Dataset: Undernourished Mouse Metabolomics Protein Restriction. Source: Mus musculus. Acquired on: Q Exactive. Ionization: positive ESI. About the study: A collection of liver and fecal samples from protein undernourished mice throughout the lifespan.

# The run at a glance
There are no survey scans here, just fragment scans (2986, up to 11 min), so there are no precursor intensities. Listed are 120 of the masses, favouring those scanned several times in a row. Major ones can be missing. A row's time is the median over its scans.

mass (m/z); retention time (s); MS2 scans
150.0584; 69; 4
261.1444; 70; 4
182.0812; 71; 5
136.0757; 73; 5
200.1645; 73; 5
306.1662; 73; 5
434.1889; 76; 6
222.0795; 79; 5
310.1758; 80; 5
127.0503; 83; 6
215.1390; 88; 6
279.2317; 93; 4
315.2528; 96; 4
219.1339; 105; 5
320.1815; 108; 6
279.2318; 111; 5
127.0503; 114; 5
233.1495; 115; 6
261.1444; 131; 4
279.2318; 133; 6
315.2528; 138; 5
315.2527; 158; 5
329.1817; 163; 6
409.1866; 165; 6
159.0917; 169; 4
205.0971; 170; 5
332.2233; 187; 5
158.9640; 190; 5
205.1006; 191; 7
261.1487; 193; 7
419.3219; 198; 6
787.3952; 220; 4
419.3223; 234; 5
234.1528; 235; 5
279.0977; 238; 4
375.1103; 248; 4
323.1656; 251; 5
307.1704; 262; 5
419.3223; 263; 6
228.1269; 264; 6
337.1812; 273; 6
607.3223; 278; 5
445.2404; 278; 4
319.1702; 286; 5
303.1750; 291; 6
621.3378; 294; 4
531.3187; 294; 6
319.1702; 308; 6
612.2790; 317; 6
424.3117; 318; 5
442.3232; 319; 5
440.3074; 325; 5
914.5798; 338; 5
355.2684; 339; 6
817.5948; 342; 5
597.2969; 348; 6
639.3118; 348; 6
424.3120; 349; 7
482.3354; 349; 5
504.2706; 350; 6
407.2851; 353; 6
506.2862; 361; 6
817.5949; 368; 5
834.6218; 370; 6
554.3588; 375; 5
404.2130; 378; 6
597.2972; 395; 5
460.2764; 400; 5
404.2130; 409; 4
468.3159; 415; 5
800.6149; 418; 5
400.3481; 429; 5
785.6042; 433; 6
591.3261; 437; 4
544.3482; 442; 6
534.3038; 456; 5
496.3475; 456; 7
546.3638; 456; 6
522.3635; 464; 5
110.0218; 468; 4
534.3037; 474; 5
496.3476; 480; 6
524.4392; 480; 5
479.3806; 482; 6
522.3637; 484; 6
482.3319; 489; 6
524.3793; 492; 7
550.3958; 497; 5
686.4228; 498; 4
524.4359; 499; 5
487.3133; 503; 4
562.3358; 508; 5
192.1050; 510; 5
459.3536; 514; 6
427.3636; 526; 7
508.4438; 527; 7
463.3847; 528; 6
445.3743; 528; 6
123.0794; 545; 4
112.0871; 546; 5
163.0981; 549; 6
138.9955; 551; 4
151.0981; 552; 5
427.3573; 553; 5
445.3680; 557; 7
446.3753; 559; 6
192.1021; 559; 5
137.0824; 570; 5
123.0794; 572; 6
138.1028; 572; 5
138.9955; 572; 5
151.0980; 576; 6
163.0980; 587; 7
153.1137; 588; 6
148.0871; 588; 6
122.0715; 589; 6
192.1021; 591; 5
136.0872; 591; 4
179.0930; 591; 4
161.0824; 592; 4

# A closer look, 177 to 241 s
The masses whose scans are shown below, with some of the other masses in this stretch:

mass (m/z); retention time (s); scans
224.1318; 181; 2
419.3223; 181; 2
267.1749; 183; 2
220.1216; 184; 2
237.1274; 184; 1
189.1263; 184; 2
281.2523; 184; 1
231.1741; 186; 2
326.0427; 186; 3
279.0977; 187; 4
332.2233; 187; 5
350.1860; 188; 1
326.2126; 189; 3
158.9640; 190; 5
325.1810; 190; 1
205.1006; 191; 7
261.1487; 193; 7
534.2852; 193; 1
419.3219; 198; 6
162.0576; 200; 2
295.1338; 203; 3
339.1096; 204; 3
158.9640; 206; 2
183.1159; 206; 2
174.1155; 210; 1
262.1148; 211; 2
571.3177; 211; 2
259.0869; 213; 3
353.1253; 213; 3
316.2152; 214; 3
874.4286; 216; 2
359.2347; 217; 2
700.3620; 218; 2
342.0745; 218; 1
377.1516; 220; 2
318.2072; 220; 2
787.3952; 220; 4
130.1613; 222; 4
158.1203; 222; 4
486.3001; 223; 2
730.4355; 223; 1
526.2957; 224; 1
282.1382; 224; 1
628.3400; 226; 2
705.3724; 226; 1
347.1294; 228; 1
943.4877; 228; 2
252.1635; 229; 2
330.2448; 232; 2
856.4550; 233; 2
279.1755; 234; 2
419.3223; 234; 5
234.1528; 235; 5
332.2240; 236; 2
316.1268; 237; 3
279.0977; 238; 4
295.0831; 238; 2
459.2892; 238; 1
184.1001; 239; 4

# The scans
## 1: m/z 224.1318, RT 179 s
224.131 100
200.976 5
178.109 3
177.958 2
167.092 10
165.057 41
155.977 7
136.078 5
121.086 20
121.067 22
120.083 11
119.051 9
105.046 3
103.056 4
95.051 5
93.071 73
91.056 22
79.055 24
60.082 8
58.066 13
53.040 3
Mass differences fit C3H9N to 165.057. By mass alone: 121.086 C5H13O3+.

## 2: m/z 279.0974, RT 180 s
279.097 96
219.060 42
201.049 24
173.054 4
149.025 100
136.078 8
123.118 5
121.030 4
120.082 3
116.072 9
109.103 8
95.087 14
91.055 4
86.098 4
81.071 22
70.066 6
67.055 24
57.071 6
Tentative composition C13H15N2O5+. The call may need more than this one scan.

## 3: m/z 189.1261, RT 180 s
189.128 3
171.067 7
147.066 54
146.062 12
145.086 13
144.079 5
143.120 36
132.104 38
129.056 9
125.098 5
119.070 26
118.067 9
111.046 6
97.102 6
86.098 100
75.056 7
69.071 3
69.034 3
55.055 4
Mass differences fit CH2O2 to 143.120.

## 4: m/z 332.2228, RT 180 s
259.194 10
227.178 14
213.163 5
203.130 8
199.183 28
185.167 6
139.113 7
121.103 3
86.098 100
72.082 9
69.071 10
Tentative composition C20H30NO3+. The call may need more than this one scan.

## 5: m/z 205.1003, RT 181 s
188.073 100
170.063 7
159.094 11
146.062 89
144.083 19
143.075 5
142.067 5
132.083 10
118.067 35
Mass differences fit NH3 to 188.073, CH2O2 to 159.094.

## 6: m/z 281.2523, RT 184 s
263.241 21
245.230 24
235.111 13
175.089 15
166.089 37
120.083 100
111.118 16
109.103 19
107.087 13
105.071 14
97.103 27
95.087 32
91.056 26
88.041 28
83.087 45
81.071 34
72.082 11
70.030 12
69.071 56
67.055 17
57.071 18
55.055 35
Mass differences fit H2O to 263.241, 2 H2O to 245.230.

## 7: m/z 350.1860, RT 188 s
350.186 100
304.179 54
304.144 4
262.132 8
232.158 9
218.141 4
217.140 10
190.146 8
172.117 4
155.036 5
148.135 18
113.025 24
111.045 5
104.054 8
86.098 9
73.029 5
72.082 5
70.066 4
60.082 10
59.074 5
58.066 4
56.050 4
Likely formula C21H23N3O2 ([M+H]+, ion C21H24N3O2+).

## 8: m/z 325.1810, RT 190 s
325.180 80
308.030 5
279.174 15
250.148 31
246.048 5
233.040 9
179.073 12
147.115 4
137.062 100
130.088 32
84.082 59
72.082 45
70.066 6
Mass differences fit CH2O2 to 279.174, C2H5NO2 to 250.148.

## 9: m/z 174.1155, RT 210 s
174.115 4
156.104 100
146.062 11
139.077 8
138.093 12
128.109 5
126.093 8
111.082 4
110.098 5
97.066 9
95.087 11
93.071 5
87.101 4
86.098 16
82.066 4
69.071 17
Mass differences fit H2O to 156.104, 2 H2O to 138.093.

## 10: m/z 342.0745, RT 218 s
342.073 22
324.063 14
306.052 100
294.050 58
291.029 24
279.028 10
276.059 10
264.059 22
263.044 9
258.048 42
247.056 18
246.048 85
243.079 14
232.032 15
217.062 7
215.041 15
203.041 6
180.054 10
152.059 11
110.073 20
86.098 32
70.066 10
Mass differences fit H2O to 324.063, 2 H2O to 306.052.

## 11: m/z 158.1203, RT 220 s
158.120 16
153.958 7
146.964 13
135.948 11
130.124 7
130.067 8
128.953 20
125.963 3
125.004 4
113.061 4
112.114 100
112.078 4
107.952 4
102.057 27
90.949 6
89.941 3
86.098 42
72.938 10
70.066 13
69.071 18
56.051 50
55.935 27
Mass differences fit CH2O2 to 112.114, C4H8 to 102.057.

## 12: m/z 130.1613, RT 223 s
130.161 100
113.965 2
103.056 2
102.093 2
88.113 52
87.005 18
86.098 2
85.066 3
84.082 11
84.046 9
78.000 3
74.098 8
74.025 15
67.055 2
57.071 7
Mass differences fit C3H6 to 88.113, C4H8 to 74.098.

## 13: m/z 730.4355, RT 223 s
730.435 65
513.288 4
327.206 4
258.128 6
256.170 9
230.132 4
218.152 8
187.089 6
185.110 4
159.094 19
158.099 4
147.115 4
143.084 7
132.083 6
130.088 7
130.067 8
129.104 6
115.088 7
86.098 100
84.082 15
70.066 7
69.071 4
Tentative composition C34H56N11O7+.

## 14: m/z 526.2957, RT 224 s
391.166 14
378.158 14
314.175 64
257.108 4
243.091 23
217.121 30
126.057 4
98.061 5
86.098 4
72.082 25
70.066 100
Tentative composition C21H41N7NaO7+. This ion alone may not settle the call.

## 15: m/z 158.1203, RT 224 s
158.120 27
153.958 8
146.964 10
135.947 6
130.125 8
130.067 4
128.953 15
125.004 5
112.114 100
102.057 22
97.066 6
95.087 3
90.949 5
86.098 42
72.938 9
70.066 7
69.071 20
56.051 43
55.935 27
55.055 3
Mass differences fit CH2O2 to 112.114, C4H8 to 102.057.

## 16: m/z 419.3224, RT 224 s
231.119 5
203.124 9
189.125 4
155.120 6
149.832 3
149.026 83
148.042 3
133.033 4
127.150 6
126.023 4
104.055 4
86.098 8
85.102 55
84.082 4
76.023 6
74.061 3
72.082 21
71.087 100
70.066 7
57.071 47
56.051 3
Tentative composition C20H43N4O5+. This ion alone may not settle the call.

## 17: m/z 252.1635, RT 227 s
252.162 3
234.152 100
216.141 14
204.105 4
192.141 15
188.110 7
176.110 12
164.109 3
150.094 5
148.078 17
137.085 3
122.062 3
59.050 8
Mass differences fit H2O to 234.152, 2 H2O to 216.141, C2H4O2 to 192.141. Tentative formulas, best first: C11H26NO3S+, score 0.34.

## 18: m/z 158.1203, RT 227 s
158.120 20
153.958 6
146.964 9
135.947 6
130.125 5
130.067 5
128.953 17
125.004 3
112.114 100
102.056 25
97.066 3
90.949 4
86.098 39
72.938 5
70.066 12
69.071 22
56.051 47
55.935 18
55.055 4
Mass differences fit CH2O2 to 112.114, C4H8 to 102.056.

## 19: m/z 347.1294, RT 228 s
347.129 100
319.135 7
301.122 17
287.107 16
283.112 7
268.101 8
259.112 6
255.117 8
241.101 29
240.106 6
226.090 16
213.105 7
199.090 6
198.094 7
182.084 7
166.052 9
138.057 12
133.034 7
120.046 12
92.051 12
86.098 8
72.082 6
Mass differences fit CO to 319.135.

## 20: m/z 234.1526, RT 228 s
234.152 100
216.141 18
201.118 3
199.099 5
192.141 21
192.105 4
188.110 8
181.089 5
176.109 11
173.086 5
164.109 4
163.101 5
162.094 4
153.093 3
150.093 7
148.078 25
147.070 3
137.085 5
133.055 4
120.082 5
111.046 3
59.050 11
Mass differences fit H2O to 216.141, C2H2O to 192.141, C3H6 to 192.105, C2H6O to 188.110.

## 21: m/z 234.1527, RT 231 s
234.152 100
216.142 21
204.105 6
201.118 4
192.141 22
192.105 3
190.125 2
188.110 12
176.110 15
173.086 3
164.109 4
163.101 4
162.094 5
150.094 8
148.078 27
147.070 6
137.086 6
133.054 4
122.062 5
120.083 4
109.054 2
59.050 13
Mass differences fit H2O to 216.142, C2H2O to 192.141, C3H6 to 192.105, C2H6O to 188.110.

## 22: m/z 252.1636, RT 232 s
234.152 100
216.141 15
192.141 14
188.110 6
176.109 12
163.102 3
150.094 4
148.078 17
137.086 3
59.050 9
Mass differences fit H2O to 234.152, 2 H2O to 216.141. Tentative formulas, best first: C11H26NO3S+, score 0.17.

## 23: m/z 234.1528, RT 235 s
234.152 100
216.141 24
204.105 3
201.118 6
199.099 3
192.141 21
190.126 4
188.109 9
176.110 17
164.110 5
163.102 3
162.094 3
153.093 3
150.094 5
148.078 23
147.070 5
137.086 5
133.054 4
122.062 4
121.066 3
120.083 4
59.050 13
Mass differences fit H2O to 216.141, C2H2O to 192.141.

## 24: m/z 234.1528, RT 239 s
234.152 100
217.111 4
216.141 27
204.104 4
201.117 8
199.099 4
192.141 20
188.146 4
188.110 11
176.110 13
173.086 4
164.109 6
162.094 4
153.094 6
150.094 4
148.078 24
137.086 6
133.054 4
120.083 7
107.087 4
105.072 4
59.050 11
Mass differences fit H2O to 216.141, C2H2O to 192.141, C2H6O to 188.110.

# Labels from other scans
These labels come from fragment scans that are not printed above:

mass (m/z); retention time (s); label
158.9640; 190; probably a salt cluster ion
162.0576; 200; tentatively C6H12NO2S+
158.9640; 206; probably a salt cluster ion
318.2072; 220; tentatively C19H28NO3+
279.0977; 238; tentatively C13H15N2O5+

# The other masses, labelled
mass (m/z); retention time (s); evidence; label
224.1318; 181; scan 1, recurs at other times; unknown (perhaps background, or a peak's tail)
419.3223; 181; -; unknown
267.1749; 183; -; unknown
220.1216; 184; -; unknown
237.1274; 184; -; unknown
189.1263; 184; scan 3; unknown
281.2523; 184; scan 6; unknown
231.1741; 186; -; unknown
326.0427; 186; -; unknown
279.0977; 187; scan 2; tentatively C13H15N2O5+
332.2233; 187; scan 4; tentatively C20H30NO3+
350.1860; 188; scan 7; probably C21H23N3O2 [M+H]+
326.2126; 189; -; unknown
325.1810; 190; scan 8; unknown
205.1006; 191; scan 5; unknown
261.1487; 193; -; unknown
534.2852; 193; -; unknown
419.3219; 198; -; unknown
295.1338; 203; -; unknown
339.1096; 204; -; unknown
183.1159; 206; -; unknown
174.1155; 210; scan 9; unknown
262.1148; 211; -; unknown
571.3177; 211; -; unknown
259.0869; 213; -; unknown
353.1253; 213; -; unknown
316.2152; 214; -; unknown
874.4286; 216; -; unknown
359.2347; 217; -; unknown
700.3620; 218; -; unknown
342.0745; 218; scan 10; unknown
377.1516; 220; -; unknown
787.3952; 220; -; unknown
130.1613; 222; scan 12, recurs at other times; unknown (perhaps background, or a peak's tail)
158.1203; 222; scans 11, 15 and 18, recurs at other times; unknown (perhaps background, or a peak's tail)
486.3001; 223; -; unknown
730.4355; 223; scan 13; tentatively C34H56N11O7+
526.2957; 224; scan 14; tentatively C21H41N7NaO7+
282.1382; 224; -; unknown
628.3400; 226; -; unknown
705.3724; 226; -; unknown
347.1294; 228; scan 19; unknown
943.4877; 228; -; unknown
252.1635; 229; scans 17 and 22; unknown
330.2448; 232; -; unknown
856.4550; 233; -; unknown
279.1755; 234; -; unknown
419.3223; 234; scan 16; tentatively C20H43N4O5+
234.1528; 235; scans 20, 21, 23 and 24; unknown
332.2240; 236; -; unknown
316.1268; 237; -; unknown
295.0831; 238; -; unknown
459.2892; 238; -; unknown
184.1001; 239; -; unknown